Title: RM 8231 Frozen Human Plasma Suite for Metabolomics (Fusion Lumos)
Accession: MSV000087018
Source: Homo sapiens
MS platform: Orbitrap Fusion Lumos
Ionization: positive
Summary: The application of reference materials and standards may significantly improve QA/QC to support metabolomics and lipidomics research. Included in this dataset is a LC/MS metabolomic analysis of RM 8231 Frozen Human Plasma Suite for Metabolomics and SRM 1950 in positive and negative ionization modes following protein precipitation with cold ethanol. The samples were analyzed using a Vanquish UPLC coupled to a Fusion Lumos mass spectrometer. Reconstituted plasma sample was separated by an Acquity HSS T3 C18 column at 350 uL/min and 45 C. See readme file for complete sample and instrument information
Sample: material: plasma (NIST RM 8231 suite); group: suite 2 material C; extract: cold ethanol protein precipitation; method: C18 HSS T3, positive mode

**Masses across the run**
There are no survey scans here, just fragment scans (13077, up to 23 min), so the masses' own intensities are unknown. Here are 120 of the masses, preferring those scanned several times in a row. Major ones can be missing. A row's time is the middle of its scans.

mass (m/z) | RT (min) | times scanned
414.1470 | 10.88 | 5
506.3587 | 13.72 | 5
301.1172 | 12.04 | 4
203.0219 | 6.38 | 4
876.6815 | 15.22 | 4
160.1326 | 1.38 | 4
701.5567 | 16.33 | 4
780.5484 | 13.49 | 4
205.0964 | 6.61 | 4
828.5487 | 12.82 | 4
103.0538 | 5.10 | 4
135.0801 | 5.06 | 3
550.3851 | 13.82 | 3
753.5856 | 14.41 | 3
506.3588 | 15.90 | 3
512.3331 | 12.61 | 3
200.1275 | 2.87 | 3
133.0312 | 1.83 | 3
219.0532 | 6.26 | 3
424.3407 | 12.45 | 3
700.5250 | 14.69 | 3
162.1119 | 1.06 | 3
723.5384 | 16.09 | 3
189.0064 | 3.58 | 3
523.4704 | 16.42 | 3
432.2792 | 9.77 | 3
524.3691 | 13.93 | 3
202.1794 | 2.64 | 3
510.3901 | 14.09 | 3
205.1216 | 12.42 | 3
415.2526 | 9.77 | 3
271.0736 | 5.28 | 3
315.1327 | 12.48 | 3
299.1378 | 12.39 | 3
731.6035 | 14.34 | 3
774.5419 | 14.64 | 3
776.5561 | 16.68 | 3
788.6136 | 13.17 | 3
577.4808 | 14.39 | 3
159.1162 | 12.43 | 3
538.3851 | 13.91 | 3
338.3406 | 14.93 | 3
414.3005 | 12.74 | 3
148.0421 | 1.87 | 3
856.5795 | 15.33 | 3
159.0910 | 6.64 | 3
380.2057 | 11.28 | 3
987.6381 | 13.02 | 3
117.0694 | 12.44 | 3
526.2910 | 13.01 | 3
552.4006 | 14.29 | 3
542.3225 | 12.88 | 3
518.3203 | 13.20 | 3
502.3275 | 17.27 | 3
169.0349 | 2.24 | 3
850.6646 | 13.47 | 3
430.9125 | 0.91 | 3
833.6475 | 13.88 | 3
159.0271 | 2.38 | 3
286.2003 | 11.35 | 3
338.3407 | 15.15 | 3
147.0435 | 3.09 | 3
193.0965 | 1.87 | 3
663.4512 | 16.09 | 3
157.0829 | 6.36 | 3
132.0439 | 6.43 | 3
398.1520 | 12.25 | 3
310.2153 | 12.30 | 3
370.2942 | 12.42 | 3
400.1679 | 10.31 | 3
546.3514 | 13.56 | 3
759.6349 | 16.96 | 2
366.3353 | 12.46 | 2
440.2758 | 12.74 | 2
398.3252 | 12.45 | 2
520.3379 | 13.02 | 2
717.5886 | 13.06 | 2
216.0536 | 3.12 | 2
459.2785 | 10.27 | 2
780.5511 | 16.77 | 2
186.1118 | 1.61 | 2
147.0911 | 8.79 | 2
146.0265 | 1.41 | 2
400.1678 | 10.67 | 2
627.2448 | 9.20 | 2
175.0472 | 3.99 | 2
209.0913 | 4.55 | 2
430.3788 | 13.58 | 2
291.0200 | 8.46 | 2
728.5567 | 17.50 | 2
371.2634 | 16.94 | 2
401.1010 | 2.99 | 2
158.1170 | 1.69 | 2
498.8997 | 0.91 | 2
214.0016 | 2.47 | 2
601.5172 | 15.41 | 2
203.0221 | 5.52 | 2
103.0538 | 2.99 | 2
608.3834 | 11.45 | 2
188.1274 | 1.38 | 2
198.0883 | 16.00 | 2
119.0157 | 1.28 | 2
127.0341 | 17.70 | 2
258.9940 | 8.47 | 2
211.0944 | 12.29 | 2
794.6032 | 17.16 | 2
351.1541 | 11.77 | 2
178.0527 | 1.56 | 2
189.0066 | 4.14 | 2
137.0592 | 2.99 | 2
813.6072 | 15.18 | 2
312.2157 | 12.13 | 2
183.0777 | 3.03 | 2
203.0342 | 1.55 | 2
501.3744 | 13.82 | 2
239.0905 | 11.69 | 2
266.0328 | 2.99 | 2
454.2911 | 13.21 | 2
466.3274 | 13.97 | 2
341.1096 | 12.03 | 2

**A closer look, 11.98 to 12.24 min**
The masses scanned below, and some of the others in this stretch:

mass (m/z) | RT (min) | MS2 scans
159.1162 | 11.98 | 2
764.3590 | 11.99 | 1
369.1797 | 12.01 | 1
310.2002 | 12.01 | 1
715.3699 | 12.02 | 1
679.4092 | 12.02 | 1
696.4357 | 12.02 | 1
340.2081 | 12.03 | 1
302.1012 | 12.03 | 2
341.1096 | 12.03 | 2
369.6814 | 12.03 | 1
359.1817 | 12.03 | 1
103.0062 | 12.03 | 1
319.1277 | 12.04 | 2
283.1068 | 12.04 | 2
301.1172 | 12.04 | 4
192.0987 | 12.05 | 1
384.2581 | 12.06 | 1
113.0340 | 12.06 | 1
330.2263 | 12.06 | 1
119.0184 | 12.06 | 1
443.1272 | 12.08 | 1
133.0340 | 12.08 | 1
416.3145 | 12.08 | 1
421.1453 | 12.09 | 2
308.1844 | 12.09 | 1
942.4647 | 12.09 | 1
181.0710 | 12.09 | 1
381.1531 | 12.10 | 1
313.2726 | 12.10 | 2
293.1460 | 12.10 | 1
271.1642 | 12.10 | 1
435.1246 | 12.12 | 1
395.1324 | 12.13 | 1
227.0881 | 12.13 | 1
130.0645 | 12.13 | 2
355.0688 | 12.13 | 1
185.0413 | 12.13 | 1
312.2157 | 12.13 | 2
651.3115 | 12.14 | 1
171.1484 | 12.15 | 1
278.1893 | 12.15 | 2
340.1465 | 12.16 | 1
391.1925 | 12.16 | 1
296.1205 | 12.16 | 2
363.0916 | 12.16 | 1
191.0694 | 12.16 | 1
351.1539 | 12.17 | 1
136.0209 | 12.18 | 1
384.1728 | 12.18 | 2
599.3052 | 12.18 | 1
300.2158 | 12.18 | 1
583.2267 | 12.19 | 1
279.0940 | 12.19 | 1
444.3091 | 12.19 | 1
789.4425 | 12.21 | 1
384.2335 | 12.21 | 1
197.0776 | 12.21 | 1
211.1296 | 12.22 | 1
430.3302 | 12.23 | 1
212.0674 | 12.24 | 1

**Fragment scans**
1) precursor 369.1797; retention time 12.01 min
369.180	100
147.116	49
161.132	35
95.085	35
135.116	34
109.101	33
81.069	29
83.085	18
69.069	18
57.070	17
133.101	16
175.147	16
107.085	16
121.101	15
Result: Low-mass fragments fit 161.132 C12H17+, 147.116 C11H15+, 135.116 C10H15+, 133.101 C10H13+, 121.101 C9H13+, 109.101 C8H13+, 107.085 C8H11+, 95.085 C7H11+, 83.085 C6H11+, 81.069 C6H9+, 69.069 C5H9+, 57.070 C4H9+.

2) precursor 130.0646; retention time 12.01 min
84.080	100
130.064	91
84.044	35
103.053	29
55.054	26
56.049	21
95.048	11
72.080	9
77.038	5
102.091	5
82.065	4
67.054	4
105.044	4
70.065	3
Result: Tentative composition C9H8N+.

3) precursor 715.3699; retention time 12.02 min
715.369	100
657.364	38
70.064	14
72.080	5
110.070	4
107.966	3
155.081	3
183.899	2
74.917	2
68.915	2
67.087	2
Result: Low-mass fragments fit 110.070 C5H8N3+, 72.080 C4H10N+, 70.064 C4H8N+. Often a marker: 70.064 (proline immonium); isomers are possible.

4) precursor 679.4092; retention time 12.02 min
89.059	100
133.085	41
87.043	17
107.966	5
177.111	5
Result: Likely HO-PEG15-OH, OCCOCCOCCOCCOCCOCCOCCOCCOCCOCCOCCOCCOCCOCCOCCO (C30H62O16, [M+H]+). Estimated probability 0.86. Class: Organooxygen compounds.
Possible structures for C30H62O16 [M+H]+ (probability):
  86% HO-PEG15-OH, OCCOCCOCCOCCOCCOCCOCCOCCOCCOCCOCCOCCOCCOCCOCCO
  14% not listed
Assigned peaks:
  177.111 C8H17O4+ (*CCOCCOCCOCCO)
  133.085 C6H13O3+ (*CCOCCOCCO)
  89.059 C4H9O2+ (*CCOCCO)
  87.043 C4H7O2+

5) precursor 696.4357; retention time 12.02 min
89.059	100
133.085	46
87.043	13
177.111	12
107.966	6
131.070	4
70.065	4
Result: Appears at about the same time as scan 4, and together they fit one molecule, C30H62O16, as [M+H]+ there and [M+NH4]+ here. Likely HO-PEG15-OH, OCCOCCOCCOCCOCCOCCOCCOCCOCCOCCOCCOCCOCCOCCOCCO (C30H62O16, [M+NH4]+). Estimated probability 0.89. Class: Organooxygen compounds.
Possible structures for C30H62O16 [M+NH4]+ (probability):
  89% HO-PEG15-OH, OCCOCCOCCOCCOCCOCCOCCOCCOCCOCCOCCOCCOCCOCCOCCO
  11% not listed
Assigned peaks:
  177.111 C8H17O4+ (*CCOCCOCCOCCO)
  133.085 C6H13O3+ (*CCOCCOCCO)
  131.070 C6H11O3+
  89.059 C4H9O2+ (*CCOCCO)
  87.043 C4H7O2+

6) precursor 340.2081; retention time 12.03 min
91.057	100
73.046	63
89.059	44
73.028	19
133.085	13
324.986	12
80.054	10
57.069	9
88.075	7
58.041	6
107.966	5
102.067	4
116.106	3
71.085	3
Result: Low-mass fragments fit 133.085 C6H13O3+, 89.059 C4H9O2+, 88.075 C4H10NO+, 73.028 C3H5O2+, 57.069 C4H9+. Often a marker: 89.059 (polyethylene glycol unit); isomers are possible.

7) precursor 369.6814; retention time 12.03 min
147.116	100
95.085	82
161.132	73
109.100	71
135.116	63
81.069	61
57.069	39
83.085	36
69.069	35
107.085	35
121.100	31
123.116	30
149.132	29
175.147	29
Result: Low-mass fragments fit 161.132 C12H17+, 149.132 C11H17+, 147.116 C11H15+, 135.116 C10H15+, 123.116 C9H15+, 121.100 C9H13+, 109.100 C8H13+, 107.085 C8H11+, 95.085 C7H11+, 83.085 C6H11+, 81.069 C6H9+, 69.069 C5H9+, 57.069 C4H9+.

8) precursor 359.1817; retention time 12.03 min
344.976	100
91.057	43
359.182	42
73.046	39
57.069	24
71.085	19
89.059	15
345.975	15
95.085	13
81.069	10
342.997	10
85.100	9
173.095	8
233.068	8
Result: Low-mass fragments fit 95.085 C7H11+, 89.059 C4H9O2+, 85.100 C6H13+, 81.069 C6H9+, 71.085 C5H11+, 57.069 C4H9+. Often a marker: 89.059 (polyethylene glycol unit); isomers are possible.

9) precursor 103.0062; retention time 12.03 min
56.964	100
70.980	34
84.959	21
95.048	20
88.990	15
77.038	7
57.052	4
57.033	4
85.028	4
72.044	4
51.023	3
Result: Likely inorganic or metal-containing ion. Estimated probability 0.80.

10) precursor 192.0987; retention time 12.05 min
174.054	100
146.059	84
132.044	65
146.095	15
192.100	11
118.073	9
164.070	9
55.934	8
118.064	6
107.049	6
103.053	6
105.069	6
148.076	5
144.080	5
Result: Tentative composition C11H14NO2+. Estimated probability 0.85.
Assigned peaks:
  192.100 precursor
  164.070 C9H10NO2+ loss of C2H4
  148.076 C9H10NO+ loss of C2H4O
  146.095 C10H12N+ loss of CH2O2
  146.059 C9H8NO+ loss of C2H6O
  144.080 C10H10N+ loss of CH4O2
  132.044 C8H6NO+ loss of C3H8O
  118.064 C8H8N+ loss of C3H6O2
  107.049 C7H7O+ loss of C4H7NO
  105.069 C8H9+ loss of C3H5NO2
  103.053 C8H7+ loss of C3H7NO2

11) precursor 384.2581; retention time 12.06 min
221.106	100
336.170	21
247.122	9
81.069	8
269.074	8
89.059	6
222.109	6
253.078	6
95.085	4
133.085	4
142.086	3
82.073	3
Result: Composition C17H38NO8+; not identified further. This scan alone may not settle the call. Some main peaks are unassigned, so the spectrum may be mixed.

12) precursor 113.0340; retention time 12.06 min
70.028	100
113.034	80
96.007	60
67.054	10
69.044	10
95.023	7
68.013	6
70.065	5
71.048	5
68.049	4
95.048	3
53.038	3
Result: [M+H]+ of C4H4N2O2; best candidate, uncertain: Uracil, O=c1cc[nH]c(=O)[nH]1. Estimated probability 0.61. Class: Diazines.
Possible structures for C4H4N2O2 [M+H]+ (probability):
  61% Uracil, O=c1cc[nH]c(=O)[nH]1
  39% not listed
Assigned peaks:
  113.034 precursor
  96.007 C4H2NO2+ loss of NH3
  95.023 C4H3N2O+ loss of H2O
  70.028 C3H4NO+ loss of HNCO
  69.044 C3H5N2+ loss of CO2
  68.013 C3H2NO+ loss of CH3NO

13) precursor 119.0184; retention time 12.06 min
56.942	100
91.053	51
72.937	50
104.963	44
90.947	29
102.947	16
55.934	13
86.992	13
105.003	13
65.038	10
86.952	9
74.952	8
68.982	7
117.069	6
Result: Likely inorganic or metal-containing ion. Estimated probability 0.80.

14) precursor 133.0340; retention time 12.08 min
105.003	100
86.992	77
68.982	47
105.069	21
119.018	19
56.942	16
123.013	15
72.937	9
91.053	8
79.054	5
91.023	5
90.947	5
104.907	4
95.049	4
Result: Likely magnesium adduct ion: MgC3H9O4+. Estimated probability 0.97.

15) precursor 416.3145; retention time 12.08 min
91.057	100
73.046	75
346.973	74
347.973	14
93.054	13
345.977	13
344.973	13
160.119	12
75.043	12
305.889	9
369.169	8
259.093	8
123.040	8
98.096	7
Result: Low-mass fragments fit 98.096 C6H12N+, 93.054 C3H9O3+.

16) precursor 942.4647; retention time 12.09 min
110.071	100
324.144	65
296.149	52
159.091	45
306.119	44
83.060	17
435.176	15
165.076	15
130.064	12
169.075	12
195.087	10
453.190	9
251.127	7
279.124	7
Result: [M+H]+ of C43H63N11O13; a weak lead is CC(C)CC(NC(=O)C(CC(C)C)NC(=O)C(CO)NC(=O)C(C)NC(=O)C(CO)NC(=O)C(CCC(=O)O)NC(=O)C(Cc1c[nH]c2ccccc12)NC(=O)C(N)Cc1cnc[nH]1)C(=O)O or something close to it. Estimated probability 0.67.
Assigned peaks:
  306.119 C14H12N9+
  296.149 C16H18N5O+
  251.127 C15H15N4+
  195.087 C8H11N4O2+
  169.075 C11H9N2+
  165.076 C7H9N4O+
  159.091 C10H11N2+
  130.064 C9H8N+
  110.071 C5H8N3+
  83.060 C4H7N2+

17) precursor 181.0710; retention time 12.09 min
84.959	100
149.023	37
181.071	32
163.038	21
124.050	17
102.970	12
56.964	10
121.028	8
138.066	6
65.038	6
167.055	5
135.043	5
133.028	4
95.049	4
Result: Tentative composition C7H9N4O2+. This scan alone may not settle the call. Some main peaks are unassigned, so the spectrum may be mixed.

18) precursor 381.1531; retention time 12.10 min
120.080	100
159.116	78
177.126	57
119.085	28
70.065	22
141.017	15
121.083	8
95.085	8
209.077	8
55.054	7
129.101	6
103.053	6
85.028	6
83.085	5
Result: Low-mass fragments fit 159.116 C12H15+, 141.017 C6H5O4+, 129.101 C6H13N2O+, 120.080 C8H10N+, 119.085 C9H11+, 103.053 C8H7+, 95.085 C7H11+, 85.028 C4H5O2+, 83.085 C6H11+, 70.065 C4H8N+, 55.054 C4H7+. Often a marker: 120.080 (phenylalanine immonium), 70.065 (proline immonium); isomers are possible.

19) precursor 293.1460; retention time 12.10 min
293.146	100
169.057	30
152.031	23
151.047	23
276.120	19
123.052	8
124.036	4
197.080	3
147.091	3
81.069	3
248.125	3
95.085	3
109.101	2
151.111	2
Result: Tentatively the lipid FA 8:1 amide of glutamine (C13H22N2O4, [M+Na]+). Estimated probability 0.55.
Assigned peaks:
  293.146 precursor
  276.120 C13H19NNaO4+ loss of NH3
  248.125 C12H19NNaO3+ loss of CH3NO
  197.080 C10H13O4+ loss of C3H9N2Na
  169.057 C5H10N2NaO3+ loss of C8H12O
  152.031 C5H7NNaO3+ loss of C8H15NO
  151.111 C10H15O+ loss of C3H7N2NaO3
  151.047 C5H8N2NaO2+ loss of C8H14O2
  147.091 C9H11N2+
  124.036 C4H7NNaO2+ loss of C9H15NO2
  123.052 C4H8N2NaO+ loss of C9H14O3
  109.101 C8H13+ loss of C5H9N2NaO4
  95.085 C7H11+ loss of C6H11N2NaO4
  81.069 C6H9+

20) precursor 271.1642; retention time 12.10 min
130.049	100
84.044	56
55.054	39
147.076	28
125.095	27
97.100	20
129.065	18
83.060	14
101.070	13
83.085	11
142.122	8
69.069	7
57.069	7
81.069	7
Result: Appears at about the same time as scan 19, and together they fit one molecule, C13H22N2O4, as [M+Na]+ there and [M+H]+ here. FA 8:1 amide of glutamine, C13H22N2O4, [M+H]+ (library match). Belongs to N-acyl amide.
Assigned peaks:
  147.076 C5H11N2O3+ loss of C8H12O
  142.122 C8H16NO+ loss of C5H7NO3
  130.049 C5H8NO3+ loss of C8H15NO
  129.065 C5H9N2O2+ loss of C8H14O2
  125.095 C8H13O+ loss of C5H10N2O3
  101.070 C4H9N2O+ loss of C9H14O3
  97.100 C7H13+ loss of C6H10N2O4
  84.044 C4H6NO+ loss of C9H17NO3
  83.085 C6H11+ loss of C7H12N2O4
  83.060 C4H7N2+ loss of C9H16O4
  81.069 C6H9+ loss of C7H14N2O4
  69.069 C5H9+
  55.054 C4H7+

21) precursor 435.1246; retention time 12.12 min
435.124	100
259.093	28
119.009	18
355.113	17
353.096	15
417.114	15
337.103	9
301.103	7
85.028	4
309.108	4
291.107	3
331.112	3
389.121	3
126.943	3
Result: Ion C19H24NaO10+, likely [M+Na]+ of C19H24O10; structure open. Estimated probability 0.72.
Assigned peaks:
  435.124 precursor
  355.113 C18H20NaO6+ loss of CH4O4
  331.112 C16H20NaO6+ loss of C3H4O4
  309.108 C17H18NaO4+ loss of C2H6O6
  301.103 C15H18NaO5+ loss of C4H6O5
  259.093 C13H16NaO4+ loss of C6H8O6
  119.009 C5H4NaO2+
  85.028 C4H5O2+

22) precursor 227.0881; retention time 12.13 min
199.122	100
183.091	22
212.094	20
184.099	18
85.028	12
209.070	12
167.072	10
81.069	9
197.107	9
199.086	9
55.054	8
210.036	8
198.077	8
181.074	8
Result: Low-mass fragments fit 85.028 C4H5O2+, 81.069 C6H9+, 55.054 C4H7+.

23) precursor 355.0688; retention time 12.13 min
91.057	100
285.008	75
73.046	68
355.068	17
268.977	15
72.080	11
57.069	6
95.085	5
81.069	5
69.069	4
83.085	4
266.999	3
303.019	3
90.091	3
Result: Likely siloxane background ion. Estimated probability 0.95.

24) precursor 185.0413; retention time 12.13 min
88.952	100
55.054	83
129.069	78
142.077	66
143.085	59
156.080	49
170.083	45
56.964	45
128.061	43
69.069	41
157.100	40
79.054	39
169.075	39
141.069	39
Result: Low-mass fragments fit 55.054 C4H7+.

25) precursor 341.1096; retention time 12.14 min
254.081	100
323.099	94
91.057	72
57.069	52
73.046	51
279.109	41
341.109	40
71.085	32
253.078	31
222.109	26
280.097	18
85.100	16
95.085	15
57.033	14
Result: Composition C16H18N2NaO5+; not identified further. Another ion of the same compound would help confirm this. Estimated probability 0.96.
Assigned peaks:
  341.109 precursor
  323.099 C16H16N2NaO4+ loss of H2O
  279.109 C15H16N2NaO2+ loss of CH2O3
  253.078 C9H14N2NaO5+ loss of C7H4
  95.085 C7H11+
  85.100 C6H13+
  71.085 C5H11+
  57.069 C4H9+
  57.033 C3H5O+

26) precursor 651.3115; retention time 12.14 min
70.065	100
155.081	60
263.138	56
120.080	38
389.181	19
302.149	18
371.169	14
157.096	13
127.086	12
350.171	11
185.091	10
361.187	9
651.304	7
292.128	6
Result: Likely O=C(CNC(=O)C1CCCN1)NC(Cc1ccccc1)C(=O)NC(CO)C(=O)N1CCCC1C(=O)NC(Cc1ccccc1)C(=O)O or a close isomer (C33H42N6O8, [M+H]+). Estimated probability 0.73. Class: Polypeptides.
Assigned peaks:
  651.304 precursor
  371.169 C19H23N4O4+
  302.149 C16H20N3O3+
  292.128 C14H18N3O4+
  263.138 C14H19N2O3+
  185.091 C8H13N2O3+
  157.096 C7H13N2O2+
  155.081 C7H11N2O2+
  127.086 C6H11N2O+
  120.080 C8H10N+
  70.065 C4H8N+

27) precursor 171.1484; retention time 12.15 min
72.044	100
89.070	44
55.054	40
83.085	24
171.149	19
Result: [M+H]+ of C9H18N2O; best candidate, uncertain: 3-Cyclohexyl-1,1-dimethylurea, CN(C)C(=O)NC1CCCCC1. Estimated probability 0.52.
Possible structures for C9H18N2O [M+H]+ (probability):
  52% 3-Cyclohexyl-1,1-dimethylurea, CN(C)C(=O)NC1CCCCC1
  48% not listed
Assigned peaks:
  171.149 precursor
  89.070 C3H9N2O+ loss of C6H10
  83.085 C6H11+ loss of C3H8N2O
  72.044 C3H6NO+ loss of C6H13N
  55.054 C4H7+ loss of C5H12N2O

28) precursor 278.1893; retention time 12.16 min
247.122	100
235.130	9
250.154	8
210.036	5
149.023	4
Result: Composition C20H24N+; not identified further. This scan alone may not settle the call. Some main peaks are unassigned, so the spectrum may be mixed.

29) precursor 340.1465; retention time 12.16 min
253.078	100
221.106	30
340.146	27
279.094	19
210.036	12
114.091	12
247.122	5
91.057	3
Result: [M+H]+ of C19H21N3OS; best candidate, uncertain: Quetiapine Hydroxy Impurity, OCCN1CCN(C2=Nc3ccccc3Sc3ccccc32)CC1. Estimated probability 0.70. Class: Benzothiazepines.
Possible structures for C19H21N3OS [M+H]+ (probability):
  70% Quetiapine Hydroxy Impurity, OCCN1CCN(C2=Nc3ccccc3Sc3ccccc32)CC1
  3% [CH2-][S+]1C2=C(C=C=C2)C(N2CCN(CCO)CC2)=Nc2ccccc21 (in silico)
  27% not listed
Assigned peaks:
  340.146 precursor
  279.094 C17H15N2S+ loss of C2H7NO
  253.078 C15H13N2S+ loss of C4H9NO
  247.122 C17H15N2+ loss of C2H7NOS
  221.106 C15H13N2+ loss of C4H9NOS
  210.036 C13H8NS+ loss of C6H14N2O
  114.091 C6H12NO+

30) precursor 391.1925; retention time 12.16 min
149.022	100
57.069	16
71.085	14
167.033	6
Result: Low-mass fragments fit 71.085 C5H11+, 57.069 C4H9+.

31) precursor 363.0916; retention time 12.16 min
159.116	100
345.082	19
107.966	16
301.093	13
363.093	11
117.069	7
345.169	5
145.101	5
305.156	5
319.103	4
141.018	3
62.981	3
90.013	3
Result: Low-mass fragments fit 159.116 C12H15+, 117.069 C9H9+.

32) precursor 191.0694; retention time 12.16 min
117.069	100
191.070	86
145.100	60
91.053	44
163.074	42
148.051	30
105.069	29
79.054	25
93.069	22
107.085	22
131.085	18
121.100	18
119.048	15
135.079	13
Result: [M+H-H2O]+ of C11H12O4; a weak lead is 3,4-Dimethoxycinnamic acid, COc1ccc(C=CC(=O)O)cc1OC or something close to it. Estimated probability 0.60.
Possible structures for C11H12O4 [M+H-H2O]+ (probability):
  46% 3,4-Dimethoxycinnamic acid, COc1ccc(C=CC(=O)O)cc1OC
  54% not listed
Assigned peaks:
  191.070 precursor
  163.074 C10H11O2+ loss of CO
  148.051 C9H8O2+•
  135.079 C9H11O+ loss of C2O2
  119.048 C8H7O+ loss of C3H4O2
  117.069 C9H9+ loss of C2H2O3
  107.085 C8H11+ loss of C3O3
  105.069 C8H9+ loss of C3H2O3
  93.069 C7H9+ loss of C4H2O3
  91.053 C7H7+ loss of C4H4O3
  79.054 C6H7+ loss of C5H4O3

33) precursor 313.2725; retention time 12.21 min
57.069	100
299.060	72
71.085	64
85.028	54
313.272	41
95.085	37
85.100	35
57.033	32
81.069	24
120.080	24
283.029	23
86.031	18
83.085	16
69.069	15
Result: Low-mass fragments fit 95.085 C7H11+, 85.100 C6H13+, 85.028 C4H5O2+, 83.085 C6H11+, 81.069 C6H9+, 71.085 C5H11+, 69.069 C5H9+, 57.069 C4H9+, 57.033 C3H5O+.

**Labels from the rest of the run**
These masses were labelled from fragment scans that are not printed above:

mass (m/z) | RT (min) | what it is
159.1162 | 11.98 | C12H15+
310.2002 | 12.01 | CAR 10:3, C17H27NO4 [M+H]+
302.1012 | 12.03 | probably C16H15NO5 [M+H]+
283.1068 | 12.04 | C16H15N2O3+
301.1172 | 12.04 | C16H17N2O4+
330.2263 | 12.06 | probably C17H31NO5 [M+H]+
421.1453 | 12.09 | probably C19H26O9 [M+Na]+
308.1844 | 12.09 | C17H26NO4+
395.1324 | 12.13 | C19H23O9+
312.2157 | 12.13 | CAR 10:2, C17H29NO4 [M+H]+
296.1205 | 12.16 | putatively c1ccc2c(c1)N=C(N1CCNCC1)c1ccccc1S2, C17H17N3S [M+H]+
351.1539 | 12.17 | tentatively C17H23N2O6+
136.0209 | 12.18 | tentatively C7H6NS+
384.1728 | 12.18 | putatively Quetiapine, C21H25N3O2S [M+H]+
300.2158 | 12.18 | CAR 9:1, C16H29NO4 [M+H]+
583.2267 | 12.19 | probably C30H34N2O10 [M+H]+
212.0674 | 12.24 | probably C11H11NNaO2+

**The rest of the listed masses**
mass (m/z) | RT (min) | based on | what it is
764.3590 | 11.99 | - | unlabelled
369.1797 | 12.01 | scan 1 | unlabelled
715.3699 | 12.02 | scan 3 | unlabelled
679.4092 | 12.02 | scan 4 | likely HO-PEG15-OH, C30H62O16 [M+H]+, usually a lab contaminant
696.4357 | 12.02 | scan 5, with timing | probably [M+NH4]+ of the molecule that gives 679.4092 (likely HO-PEG15-OH), usually a lab contaminant
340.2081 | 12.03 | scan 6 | unlabelled
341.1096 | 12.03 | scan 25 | probably C16H18N2NaO5+
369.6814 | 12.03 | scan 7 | unlabelled
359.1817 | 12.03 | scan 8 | unlabelled
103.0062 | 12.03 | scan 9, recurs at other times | probably an inorganic or metal-containing ion (perhaps background, or a peak's tail)
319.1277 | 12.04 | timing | probably [M+NH4]+ of the molecule that gives 302.1012 (C16H15NO5)
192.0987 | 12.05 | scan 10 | tentatively C11H14NO2+
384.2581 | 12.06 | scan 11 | probably C17H38NO8+ (the spectrum may be mixed)
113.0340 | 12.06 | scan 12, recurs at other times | tentatively Uracil, C4H4N2O2 [M+H]+ (perhaps background, or a peak's tail)
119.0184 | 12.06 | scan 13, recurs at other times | probably an inorganic or metal-containing ion (perhaps background, or a peak's tail)
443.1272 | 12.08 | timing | probably [M+2Na-H]+ of the molecule that gives 421.1453 (C19H26O9)
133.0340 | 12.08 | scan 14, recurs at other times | probably a magnesium adduct ion (perhaps background, or a peak's tail)
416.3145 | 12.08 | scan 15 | unlabelled
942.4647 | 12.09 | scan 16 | tentatively CC(C)CC(NC(=O)C(CC(C)C)NC(=O)C(CO)NC(=O)C(C)NC(=O)C(CO)NC(=O)C(CCC(=O)O)NC(=O)C(Cc1c[nH]c2ccccc12)NC(=O)C(N)Cc1cnc[nH]1)C(=O)O or an isomer, C43H63N11O13 [M+H]+
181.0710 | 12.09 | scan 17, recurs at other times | tentatively C7H9N4O2+ (the spectrum may be mixed) (perhaps background, or a peak's tail)
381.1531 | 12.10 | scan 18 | unlabelled
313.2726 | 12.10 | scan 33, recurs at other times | unlabelled (perhaps background, or a peak's tail)
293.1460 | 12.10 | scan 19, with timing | probably [M+Na]+ of the molecule that gives 271.1642 (putatively FA 8:1 amide of glutamine)
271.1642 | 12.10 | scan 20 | putatively FA 8:1 amide of glutamine, C13H22N2O4 [M+H]+
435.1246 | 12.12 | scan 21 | probably C19H24O10 [M+Na]+
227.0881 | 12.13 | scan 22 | unlabelled
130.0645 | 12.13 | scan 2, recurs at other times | tentatively C9H8N+ (perhaps background, or a peak's tail)
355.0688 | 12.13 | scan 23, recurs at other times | probably a siloxane background ion (perhaps background, or a peak's tail)
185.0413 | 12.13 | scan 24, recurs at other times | unlabelled (perhaps background, or a peak's tail)
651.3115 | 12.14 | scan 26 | likely O=C(CNC(=O)C1CCCN1)NC(Cc1ccccc1)C(=O)NC(CO)C(=O)N1CCCC1C(=O)NC(Cc1ccccc1)C(=O)O or an isomer, C33H42N6O8 [M+H]+
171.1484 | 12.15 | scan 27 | tentatively 3-Cyclohexyl-1,1-dimethylurea, C9H18N2O [M+H]+
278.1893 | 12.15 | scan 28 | probably C20H24N+ (the spectrum may be mixed)
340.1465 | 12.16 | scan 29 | tentatively Quetiapine Hydroxy Impurity, C19H21N3OS [M+H]+
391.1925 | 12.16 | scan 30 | unlabelled
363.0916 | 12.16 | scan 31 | unlabelled
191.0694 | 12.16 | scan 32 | tentatively 3,4-Dimethoxycinnamic acid or an isomer, C11H12O4 [M+H-H2O]+
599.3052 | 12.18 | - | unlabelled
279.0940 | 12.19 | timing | probably [M+H-NH3]+ of the molecule that gives 296.1205 (putatively c1ccc2c(c1)N=C(N1CCNCC1)c1ccccc1S2)
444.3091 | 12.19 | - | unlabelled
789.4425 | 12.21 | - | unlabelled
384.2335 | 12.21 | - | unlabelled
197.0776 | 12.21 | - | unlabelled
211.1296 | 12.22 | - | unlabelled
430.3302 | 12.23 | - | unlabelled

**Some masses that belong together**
- At 12.02 min, 2 masses probably come from one molecule, likely HO-PEG15-OH (C30H62O16), usually a lab contaminant: 679.4092 [M+H]+ and 696.4357 [M+NH4]+.
- At 12.03 min, 2 masses probably come from one molecule, C16H15NO5: 302.1012 [M+H]+ and 319.1277 [M+NH4]+.
- At 12.09 min, 2 masses probably come from one molecule, C19H26O9: 421.1453 [M+Na]+ and 443.1272 [M+2Na-H]+.
- At 12.10 min, 2 masses probably come from one molecule, putatively FA 8:1 amide of glutamine (C13H22N2O4): 271.1642 [M+H]+ and 293.1460 [M+Na]+.
- At 12.16 min, 2 masses probably come from one molecule, putatively c1ccc2c(c1)N=C(N1CCNCC1)c1ccccc1S2 (C17H17N3S): 296.1205 [M+H]+ and 279.0940 [M+H-NH3]+.